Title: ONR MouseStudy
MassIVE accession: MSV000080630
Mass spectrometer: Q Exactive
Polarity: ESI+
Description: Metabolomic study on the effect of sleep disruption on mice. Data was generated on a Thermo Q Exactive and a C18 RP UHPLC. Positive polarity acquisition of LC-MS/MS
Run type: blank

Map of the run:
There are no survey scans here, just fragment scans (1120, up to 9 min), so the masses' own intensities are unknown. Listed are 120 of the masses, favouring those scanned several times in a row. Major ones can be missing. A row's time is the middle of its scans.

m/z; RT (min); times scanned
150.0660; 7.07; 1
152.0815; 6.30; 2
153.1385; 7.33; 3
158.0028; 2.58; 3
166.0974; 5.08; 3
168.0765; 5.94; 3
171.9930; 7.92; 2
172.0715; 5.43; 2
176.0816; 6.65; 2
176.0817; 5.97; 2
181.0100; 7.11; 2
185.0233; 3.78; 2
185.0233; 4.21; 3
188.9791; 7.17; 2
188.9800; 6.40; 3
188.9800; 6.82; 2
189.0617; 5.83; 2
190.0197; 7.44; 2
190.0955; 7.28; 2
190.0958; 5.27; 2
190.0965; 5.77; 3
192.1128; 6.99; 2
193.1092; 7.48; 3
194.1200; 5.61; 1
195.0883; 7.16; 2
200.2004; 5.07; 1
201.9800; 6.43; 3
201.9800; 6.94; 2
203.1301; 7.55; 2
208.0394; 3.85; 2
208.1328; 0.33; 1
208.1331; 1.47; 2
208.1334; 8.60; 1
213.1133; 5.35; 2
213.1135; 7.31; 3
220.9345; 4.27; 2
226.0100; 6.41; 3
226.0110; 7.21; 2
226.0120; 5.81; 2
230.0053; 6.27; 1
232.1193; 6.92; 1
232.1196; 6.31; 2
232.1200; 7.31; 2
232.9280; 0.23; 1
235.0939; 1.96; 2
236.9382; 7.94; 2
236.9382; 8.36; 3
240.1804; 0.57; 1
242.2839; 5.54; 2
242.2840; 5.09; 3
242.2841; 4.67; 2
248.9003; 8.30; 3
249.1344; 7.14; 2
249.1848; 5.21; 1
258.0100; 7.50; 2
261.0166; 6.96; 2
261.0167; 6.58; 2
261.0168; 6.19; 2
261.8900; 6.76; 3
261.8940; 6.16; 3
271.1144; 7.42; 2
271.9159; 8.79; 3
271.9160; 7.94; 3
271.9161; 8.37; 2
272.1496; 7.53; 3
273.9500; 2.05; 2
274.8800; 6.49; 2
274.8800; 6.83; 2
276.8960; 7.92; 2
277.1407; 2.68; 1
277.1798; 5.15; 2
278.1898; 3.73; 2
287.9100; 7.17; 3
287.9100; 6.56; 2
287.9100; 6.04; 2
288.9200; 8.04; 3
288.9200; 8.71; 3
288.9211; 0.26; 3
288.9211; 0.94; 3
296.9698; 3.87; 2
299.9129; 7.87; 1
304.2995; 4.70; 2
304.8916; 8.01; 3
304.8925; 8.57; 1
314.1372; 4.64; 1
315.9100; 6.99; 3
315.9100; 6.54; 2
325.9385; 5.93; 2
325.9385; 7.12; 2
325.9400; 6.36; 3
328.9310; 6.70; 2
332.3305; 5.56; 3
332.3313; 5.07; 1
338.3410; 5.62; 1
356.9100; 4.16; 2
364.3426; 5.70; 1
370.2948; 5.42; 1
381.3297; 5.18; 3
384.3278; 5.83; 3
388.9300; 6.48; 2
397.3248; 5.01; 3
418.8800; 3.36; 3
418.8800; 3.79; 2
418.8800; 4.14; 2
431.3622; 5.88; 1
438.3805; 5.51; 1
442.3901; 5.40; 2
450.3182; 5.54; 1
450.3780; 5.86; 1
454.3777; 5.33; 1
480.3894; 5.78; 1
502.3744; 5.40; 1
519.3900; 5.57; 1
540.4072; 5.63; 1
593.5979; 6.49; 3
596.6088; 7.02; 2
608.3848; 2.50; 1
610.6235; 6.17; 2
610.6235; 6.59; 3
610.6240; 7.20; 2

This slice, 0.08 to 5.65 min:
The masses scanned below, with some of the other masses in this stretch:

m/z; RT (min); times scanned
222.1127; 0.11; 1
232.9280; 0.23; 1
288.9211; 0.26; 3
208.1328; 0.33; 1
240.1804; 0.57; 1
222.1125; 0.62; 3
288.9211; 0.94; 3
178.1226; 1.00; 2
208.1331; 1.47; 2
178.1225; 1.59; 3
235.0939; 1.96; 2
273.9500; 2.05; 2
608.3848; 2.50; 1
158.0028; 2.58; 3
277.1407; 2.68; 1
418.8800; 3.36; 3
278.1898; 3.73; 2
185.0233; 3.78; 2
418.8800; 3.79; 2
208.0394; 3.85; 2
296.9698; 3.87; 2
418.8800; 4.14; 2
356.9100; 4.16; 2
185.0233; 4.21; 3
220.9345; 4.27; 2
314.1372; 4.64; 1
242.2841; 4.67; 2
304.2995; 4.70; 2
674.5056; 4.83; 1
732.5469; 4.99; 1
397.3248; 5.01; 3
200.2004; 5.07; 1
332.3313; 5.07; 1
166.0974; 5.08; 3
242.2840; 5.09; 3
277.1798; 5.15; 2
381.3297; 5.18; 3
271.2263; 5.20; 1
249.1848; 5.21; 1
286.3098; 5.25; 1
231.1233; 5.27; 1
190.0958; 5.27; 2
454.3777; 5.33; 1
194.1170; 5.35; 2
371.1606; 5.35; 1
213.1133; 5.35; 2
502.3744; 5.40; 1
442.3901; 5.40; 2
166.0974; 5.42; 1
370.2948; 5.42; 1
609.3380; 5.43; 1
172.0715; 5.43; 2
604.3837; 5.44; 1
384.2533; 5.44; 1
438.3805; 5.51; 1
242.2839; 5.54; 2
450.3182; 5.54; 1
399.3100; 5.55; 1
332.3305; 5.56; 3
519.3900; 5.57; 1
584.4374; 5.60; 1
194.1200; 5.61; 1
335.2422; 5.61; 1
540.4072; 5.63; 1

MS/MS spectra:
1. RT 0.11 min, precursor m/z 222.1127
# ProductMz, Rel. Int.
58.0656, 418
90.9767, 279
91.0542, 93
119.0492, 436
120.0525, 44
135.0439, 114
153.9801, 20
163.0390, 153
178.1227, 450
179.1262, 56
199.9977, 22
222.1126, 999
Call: Composition C12H16NO3+; not identified further.
Ranked candidates for C12H16NO3 [M]+:
C[N+](C)(C)CC(=O)c1ccc(C(=O)O)cc1 (in silico), p=9%
C[N+](C)(C)C(C(=O)O)C(=O)c1ccccc1 (in silico), p=7%
other, p=84%
Peak formulas, by exact mass:
222.1126 C12H16NO3+ (precursor)
178.1227 C11H16NO+ (loss of CO2)
163.0390 C9H7O3+ (loss of C3H9N)
135.0439 C8H7O2+ (loss of C4H9NO)
119.0492 C8H7O+
91.0542 C7H7+
58.0656 C3H8N+

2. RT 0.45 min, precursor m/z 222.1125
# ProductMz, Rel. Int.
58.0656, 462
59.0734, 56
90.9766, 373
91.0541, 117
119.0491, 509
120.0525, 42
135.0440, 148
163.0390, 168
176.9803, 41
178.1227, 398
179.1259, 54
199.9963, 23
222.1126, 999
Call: Composition C12H16NO3+; not identified further.
Ranked candidates for C12H16NO3 [M]+:
C[N+](C)(C)CC(=O)c1ccc(C(=O)O)cc1 (in silico), p=9%
C[N+](C)(C)C(C(=O)O)C(=O)c1ccccc1 (in silico), p=7%
other, p=84%
Peak formulas, by exact mass:
222.1126 C12H16NO3+ (precursor)
178.1227 C11H16NO+ (loss of CO2)
163.0390 C9H7O3+ (loss of C3H9N)
135.0440 C8H7O2+ (loss of C4H9NO)
119.0491 C8H7O+
91.0541 C7H7+
58.0656 C3H8N+

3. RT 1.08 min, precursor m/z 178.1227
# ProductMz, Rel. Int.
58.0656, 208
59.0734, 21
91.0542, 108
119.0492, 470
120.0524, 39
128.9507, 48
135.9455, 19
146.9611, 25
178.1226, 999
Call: Composition C11H16NO+; not identified further.
Ranked candidates for C11H16NO [M]+:
(3-formylphenyl)methyl-trimethylazanium, C[N+](C)(C)Cc1cccc(C=O)c1, p=18%
(2-formylphenyl)methyl-trimethylazanium, C[N+](C)(C)Cc1ccccc1C=O, p=18%
trimethyl(phenacyl)azanium, C[N+](C)(C)CC(=O)c1ccccc1, p=16%
(4-formylphenyl)methyl-trimethylazanium, C[N+](C)(C)Cc1ccc(C=O)cc1, p=4%
other, p=44%
Peak formulas, by exact mass:
178.1226 C11H16NO+ (precursor)
119.0492 C8H7O+ (loss of C3H9N)
91.0542 C7H7+ (loss of C4H9NO)
58.0656 C3H8N+

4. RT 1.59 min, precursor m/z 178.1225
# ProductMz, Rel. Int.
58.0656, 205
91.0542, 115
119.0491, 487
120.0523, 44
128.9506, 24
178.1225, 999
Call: Composition C11H16NO+; not identified further.
Ranked candidates for C11H16NO [M]+:
(3-formylphenyl)methyl-trimethylazanium, C[N+](C)(C)Cc1cccc(C=O)c1, p=18%
(2-formylphenyl)methyl-trimethylazanium, C[N+](C)(C)Cc1ccccc1C=O, p=18%
trimethyl(phenacyl)azanium, C[N+](C)(C)CC(=O)c1ccccc1, p=16%
(4-formylphenyl)methyl-trimethylazanium, C[N+](C)(C)Cc1ccc(C=O)cc1, p=4%
other, p=44%
Peak formulas, by exact mass:
178.1225 C11H16NO+ (precursor)
119.0491 C8H7O+ (loss of C3H9N)
91.0542 C7H7+ (loss of C4H9NO)
58.0656 C3H8N+

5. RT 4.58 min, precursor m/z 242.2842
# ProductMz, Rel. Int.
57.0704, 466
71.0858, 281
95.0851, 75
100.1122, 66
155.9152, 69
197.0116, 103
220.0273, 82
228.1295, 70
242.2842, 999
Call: Composition C16H36N+; not identified further. Class: Organonitrogen compounds.
Peak formulas, by exact mass:
242.2842 C16H36N+ (precursor)
100.1122 C6H14N+
71.0858 C5H11+
57.0704 C4H9+

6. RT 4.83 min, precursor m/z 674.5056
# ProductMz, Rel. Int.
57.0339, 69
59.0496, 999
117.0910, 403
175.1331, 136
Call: Best structure, with high confidence: PPG (11), CC(O)COC(C)COC(C)COC(C)COC(C)COC(C)COC(C)COC(C)COC(C)COC(C)COC(C)CO (C33H68O12, [M+NH4]+).
Ranked candidates for C33H68O12 [M+NH4]+:
PPG (11), CC(O)COC(C)COC(C)COC(C)COC(C)COC(C)COC(C)COC(C)COC(C)COC(C)COC(C)CO, p=94%
other, p=6%
Peak formulas, by exact mass:
175.1331 C9H19O3+
117.0910 C6H13O2+
59.0496 C3H7O+
57.0339 C3H5O+

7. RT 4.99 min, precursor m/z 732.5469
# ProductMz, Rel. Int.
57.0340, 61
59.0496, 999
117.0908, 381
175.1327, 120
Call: Best structure, with high confidence: PPG (12), CC(O)COC(C)COC(C)COC(C)COC(C)COC(C)COC(C)COC(C)COC(C)COC(C)COC(C)COC(C)CO (C36H74O13, [M+NH4]+). Class: Organooxygen compounds.
Ranked candidates for C36H74O13 [M+NH4]+:
PPG (12), CC(O)COC(C)COC(C)COC(C)COC(C)COC(C)COC(C)COC(C)COC(C)COC(C)COC(C)COC(C)CO, p=95%
other, p=5%
Peak formulas, by exact mass:
175.1327 C9H19O3+
117.0908 C6H13O2+
59.0496 C3H7O+
57.0340 C3H5O+

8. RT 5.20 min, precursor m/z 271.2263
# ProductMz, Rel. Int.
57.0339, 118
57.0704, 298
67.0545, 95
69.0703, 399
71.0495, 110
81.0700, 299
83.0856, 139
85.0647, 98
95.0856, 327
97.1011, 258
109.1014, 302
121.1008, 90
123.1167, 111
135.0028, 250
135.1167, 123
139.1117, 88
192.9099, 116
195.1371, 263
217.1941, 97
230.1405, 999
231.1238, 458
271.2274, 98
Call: Tentative composition C16H31O3+.
Peak formulas, by exact mass:
271.2274 C16H31O3+ (precursor)
217.1941 C16H25+ (loss of 3 H2O)
139.1117 C9H15O+
135.1167 C10H15+
123.1167 C9H15+
121.1008 C9H13+
109.1014 C8H13+
97.1011 C7H13+
95.0856 C7H11+
85.0647 C5H9O+
83.0856 C6H11+
81.0700 C6H9+
71.0495 C4H7O+
69.0703 C5H9+
67.0545 C5H7+
57.0704 C4H9+
57.0339 C3H5O+

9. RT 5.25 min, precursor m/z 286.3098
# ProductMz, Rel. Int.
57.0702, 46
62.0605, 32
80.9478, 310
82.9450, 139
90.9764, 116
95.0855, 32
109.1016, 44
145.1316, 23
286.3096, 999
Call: Fragments with one fitting formula: 62.0605 C2H8NO+, 57.0702 C4H9+. Formula: undetermined. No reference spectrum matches.

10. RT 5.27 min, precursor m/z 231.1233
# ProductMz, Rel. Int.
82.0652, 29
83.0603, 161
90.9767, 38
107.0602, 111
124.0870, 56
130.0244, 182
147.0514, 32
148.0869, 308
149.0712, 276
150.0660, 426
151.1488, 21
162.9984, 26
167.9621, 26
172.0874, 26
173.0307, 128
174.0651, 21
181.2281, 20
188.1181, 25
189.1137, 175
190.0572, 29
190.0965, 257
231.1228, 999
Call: Composition C12H15N4O+; not identified further. This scan alone may not settle the call.
Peak formulas, by exact mass:
231.1228 C12H15N4O+ (precursor)
190.0965 C10H12N3O+ (loss of C2H3N)
189.1137 C10H13N4+ (loss of C2H2O)
188.1181 C11H14N3+ (loss of HNCO)
174.0651 C9H8N3O+ (loss of C3H7N)
172.0874 C10H10N3+ (loss of C2H5NO)
150.0660 C7H8N3O+ (loss of C5H7N)
149.0712 C8H9N2O+ (loss of C4H6N2)
148.0869 C8H10N3+ (loss of C4H5NO)
124.0870 C6H10N3+
107.0602 C6H7N2+
83.0603 C4H7N2+
82.0652 C5H8N+

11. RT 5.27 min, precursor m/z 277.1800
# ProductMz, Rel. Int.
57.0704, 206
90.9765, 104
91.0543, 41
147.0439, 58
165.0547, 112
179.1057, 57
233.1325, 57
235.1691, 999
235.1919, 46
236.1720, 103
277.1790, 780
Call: Ion C17H25O3+, likely [M+H]+ of C17H24O3; structure open.
Ranked candidates for C17H24O3 [M+H]+:
(2,6-ditert-butyl-4-formylphenyl) acetate, CC(=O)Oc1c(C(C)(C)C)cc(C=O)cc1C(C)(C)C, p=38%
(2,4-ditert-butyl-6-formylphenyl) acetate, CC(=O)Oc1c(C=O)cc(C(C)(C)C)cc1C(C)(C)C, p=5%
(3,6-ditert-butyl-2-formylphenyl) acetate, CC(=O)Oc1c(C(C)(C)C)ccc(C(C)(C)C)c1C=O, p=3%
CC(=O)OC=C1C=C(C(C)(C)C)C(=O)C(C(C)(C)C)=C1, p=3%
other, p=51%
Peak formulas, by exact mass:
277.1790 C17H25O3+ (precursor)
235.1691 C15H23O2+ (loss of C2H2O)
179.1057 C11H15O2+ (loss of C6H10O)
165.0547 C9H9O3+
147.0439 C9H7O2+
91.0543 C7H7+
57.0704 C4H9+

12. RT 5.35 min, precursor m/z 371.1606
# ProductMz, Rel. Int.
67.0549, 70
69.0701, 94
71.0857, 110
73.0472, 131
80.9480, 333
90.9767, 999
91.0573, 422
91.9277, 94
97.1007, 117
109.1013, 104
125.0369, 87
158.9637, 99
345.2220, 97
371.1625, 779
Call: Fragments with one fitting formula: 109.1013 C8H13+, 97.1007 C7H13+, 71.0857 C5H11+, 69.0701 C5H9+, 67.0549 C5H7+. Formula: undetermined. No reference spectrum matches.

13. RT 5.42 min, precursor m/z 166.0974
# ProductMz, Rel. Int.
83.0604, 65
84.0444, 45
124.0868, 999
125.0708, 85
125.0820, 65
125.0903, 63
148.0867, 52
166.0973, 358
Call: Composition C8H12N3O+; not identified further.
Peak formulas, by exact mass:
166.0973 C8H12N3O+ (precursor)
148.0867 C8H10N3+ (loss of H2O)
125.0708 C6H9N2O+ (loss of C2H3N)
124.0868 C6H10N3+ (loss of C2H2O)
84.0444 C4H6NO+ (loss of C4H6N2)
83.0604 C4H7N2+ (loss of C4H5NO)

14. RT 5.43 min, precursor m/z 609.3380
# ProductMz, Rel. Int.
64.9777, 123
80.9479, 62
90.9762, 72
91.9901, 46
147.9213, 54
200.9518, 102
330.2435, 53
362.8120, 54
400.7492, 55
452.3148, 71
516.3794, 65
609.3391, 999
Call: Composition C34H50NaO8+; not identified further. This ion alone may not settle the call.

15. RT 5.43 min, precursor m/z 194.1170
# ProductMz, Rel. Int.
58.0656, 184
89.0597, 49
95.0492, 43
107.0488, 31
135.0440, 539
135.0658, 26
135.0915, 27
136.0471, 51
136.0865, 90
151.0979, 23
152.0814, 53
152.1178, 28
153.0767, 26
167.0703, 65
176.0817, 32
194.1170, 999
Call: Composition C11H16NO2+; not identified further.
Ranked candidates for C11H16NO2 [M]+:
(4-carboxyphenyl)methyl-trimethylazanium, C[N+](C)(C)Cc1ccc(C(=O)O)cc1, p=41%
other, p=59%
Peak formulas, by exact mass:
194.1170 C11H16NO2+ (precursor)
135.0440 C8H7O2+ (loss of C3H9N)
107.0488 C7H7O+ (loss of C4H9NO)
95.0492 C6H7O+ (loss of C5H9NO)
58.0656 C3H8N+

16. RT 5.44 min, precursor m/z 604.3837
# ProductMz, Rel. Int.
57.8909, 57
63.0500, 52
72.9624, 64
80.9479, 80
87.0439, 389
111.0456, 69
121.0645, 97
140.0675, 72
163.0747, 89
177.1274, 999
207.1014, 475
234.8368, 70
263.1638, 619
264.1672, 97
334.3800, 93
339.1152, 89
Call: [M+NH4]+ of C34H50O8: Cc1cc(CCC(=O)OCCOCCOCCOC(=O)CCc2cc(C)c(O)c(C(C)(C)C)c2)cc(C(C)(C)C)c1O, or an isomer much like it.
Ranked candidates for C34H50O8 [M+NH4]+:
Cc1cc(CCC(=O)OCCOCCOCCOC(=O)CCc2cc(C)c(O)c(C(C)(C)C)c2)cc(C(C)(C)C)c1O, p=46%
other, p=54%
Peak formulas, by exact mass:
263.1638 C16H23O3+
207.1014 C12H15O3+
177.1274 C12H17O+
163.0747 C10H11O2+
121.0645 C8H9O+
87.0439 C4H7O2+

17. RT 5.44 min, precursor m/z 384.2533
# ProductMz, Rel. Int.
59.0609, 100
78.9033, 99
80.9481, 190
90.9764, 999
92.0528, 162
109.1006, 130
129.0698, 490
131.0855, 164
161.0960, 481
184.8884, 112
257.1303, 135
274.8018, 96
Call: Composition C24H34NO3+; not identified further. This scan alone may not settle the call.

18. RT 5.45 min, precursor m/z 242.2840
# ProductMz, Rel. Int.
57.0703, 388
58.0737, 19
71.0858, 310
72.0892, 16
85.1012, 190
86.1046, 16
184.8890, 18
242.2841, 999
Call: Composition C16H36N+; not identified further. Class: Organonitrogen compounds.
Peak formulas, by exact mass:
242.2841 C16H36N+ (precursor)
85.1012 C6H13+
71.0858 C5H11+
57.0703 C4H9+

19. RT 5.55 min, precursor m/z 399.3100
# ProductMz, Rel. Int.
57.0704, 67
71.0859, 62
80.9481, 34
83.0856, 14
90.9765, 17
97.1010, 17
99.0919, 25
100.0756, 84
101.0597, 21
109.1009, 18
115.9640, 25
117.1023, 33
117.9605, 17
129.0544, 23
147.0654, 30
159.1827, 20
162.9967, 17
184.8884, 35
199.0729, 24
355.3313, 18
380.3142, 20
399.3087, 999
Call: Tentative composition C21H44NaO5+. This ion alone may not settle the call.

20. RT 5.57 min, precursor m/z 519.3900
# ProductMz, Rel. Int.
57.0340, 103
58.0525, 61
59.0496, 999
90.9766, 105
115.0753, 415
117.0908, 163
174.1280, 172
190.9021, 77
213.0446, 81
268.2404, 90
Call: Fragments with one fitting formula: 174.1280 C12H16N+, 59.0496 C3H7O+, 57.0340 C3H5O+. Formula: undetermined. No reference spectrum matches.

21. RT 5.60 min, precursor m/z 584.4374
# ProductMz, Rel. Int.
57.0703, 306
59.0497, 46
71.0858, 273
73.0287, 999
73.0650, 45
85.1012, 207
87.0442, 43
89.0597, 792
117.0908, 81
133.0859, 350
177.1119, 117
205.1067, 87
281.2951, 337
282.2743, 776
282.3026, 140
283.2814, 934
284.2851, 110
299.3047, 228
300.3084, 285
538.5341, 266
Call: Composition C29H62NO10+; not identified further. This scan alone may not settle the call. Much of the strong signal is not assigned to this ion.

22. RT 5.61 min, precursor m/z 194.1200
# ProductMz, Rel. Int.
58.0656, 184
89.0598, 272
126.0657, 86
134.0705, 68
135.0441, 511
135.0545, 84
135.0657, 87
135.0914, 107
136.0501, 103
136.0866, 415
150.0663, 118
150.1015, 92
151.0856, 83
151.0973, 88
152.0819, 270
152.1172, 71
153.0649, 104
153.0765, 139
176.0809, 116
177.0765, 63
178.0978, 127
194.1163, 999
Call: Ion C11H16NO2+, likely [M+H]+ of C11H15NO2; structure open.

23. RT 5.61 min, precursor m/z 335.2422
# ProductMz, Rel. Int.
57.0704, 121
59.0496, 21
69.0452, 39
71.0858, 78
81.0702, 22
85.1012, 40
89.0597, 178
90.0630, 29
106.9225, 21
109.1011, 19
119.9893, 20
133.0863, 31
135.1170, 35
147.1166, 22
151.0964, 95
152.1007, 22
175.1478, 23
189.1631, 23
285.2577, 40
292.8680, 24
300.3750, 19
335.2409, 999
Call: Fragments with one fitting formula: 147.1166 C11H15+, 135.1170 C10H15+, 133.0863 C6H13O3+, 109.1011 C8H13+, 89.0597 C4H9O2+, 85.1012 C6H13+, 81.0702 C6H9+, 71.0858 C5H11+, 69.0452 C3H5N2+, 59.0496 C3H7O+, 57.0704 C4H9+. Ranked ion formulas (unconfirmed): C17H35O6+, score 0.35. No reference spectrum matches.

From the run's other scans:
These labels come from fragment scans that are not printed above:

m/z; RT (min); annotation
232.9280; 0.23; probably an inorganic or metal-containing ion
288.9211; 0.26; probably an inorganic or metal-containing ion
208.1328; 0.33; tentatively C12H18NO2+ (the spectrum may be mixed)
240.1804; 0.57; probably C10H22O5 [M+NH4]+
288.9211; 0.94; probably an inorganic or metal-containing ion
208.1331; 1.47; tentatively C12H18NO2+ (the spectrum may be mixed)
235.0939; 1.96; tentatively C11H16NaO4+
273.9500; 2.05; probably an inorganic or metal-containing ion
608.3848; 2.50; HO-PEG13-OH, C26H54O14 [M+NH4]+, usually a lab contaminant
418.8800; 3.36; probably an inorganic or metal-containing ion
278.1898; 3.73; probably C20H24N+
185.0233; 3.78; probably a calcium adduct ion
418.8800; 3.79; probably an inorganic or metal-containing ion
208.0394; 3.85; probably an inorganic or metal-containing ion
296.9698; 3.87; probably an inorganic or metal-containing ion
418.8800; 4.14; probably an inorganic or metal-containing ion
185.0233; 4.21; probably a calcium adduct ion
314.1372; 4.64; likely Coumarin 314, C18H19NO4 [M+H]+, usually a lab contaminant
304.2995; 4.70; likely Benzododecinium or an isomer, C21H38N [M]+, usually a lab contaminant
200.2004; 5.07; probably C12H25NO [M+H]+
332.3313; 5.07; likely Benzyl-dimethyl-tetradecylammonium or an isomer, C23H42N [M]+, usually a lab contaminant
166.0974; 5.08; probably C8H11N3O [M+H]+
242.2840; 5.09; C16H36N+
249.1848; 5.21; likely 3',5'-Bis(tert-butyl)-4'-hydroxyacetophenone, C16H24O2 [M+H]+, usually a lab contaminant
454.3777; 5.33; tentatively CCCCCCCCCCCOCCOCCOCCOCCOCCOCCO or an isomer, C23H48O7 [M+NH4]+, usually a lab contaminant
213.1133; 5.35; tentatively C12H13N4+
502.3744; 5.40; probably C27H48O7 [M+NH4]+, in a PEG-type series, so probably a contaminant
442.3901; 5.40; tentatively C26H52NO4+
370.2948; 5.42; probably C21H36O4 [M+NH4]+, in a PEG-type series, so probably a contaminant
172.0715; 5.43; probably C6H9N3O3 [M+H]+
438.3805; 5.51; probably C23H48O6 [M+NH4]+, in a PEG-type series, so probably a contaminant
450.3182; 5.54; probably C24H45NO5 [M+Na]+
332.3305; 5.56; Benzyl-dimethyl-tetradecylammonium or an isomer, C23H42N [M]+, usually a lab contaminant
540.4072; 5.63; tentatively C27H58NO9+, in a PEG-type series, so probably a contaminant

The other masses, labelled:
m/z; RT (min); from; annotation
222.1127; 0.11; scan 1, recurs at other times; C12H16NO3+ (perhaps background, or a peak's tail)
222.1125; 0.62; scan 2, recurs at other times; C12H16NO3+ (perhaps background, or a peak's tail)
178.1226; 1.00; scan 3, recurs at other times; C11H16NO+ (perhaps background, or a peak's tail)
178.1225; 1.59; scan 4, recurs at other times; C11H16NO+ (perhaps background, or a peak's tail)
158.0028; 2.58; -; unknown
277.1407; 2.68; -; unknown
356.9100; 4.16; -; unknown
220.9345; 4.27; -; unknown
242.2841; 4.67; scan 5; C16H36N+
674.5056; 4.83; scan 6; PPG (11), C33H68O12 [M+NH4]+, usually a lab contaminant
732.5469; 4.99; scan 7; PPG (12), C36H74O13 [M+NH4]+, usually a lab contaminant
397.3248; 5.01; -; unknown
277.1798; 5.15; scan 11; probably C17H24O3 [M+H]+
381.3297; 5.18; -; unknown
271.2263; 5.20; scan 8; tentatively C16H31O3+
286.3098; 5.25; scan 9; unknown
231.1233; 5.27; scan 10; probably C12H15N4O+
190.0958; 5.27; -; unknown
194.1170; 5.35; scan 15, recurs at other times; C11H16NO2+ (perhaps background, or a peak's tail)
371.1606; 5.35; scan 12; unknown
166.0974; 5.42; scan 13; C8H12N3O+
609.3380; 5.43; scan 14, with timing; probably [M+Na]+ of the molecule that gives 604.3837 (C34H50O8), usually a lab contaminant
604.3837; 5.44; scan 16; Cc1cc(CCC(=O)OCCOCCOCCOC(=O)CCc2cc(C)c(O)c(C(C)(C)C)c2)cc(C(C)(C)C)c1O or an isomer, C34H50O8 [M+NH4]+, usually a lab contaminant
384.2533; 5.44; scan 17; probably C24H34NO3+
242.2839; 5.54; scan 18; C16H36N+
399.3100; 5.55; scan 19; tentatively C21H44NaO5+
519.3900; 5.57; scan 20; unknown
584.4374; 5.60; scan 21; probably C29H62NO10+ (the spectrum may be mixed), in a PEG-type series, so probably a contaminant
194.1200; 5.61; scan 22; probably C11H15NO2 [M+H]+
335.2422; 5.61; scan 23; unknown

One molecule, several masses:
- At 5.44 min, 2 masses probably come from one molecule, Cc1cc(CCC(=O)OCCOCCOCCOC(=O)CCc2cc(C)c(O)c(C(C)(C)C)c2)cc(C(C)(C)C)c1O or an isomer (C34H50O8), usually a lab contaminant: 604.3837 [M+NH4]+ and 609.3380 [M+Na]+.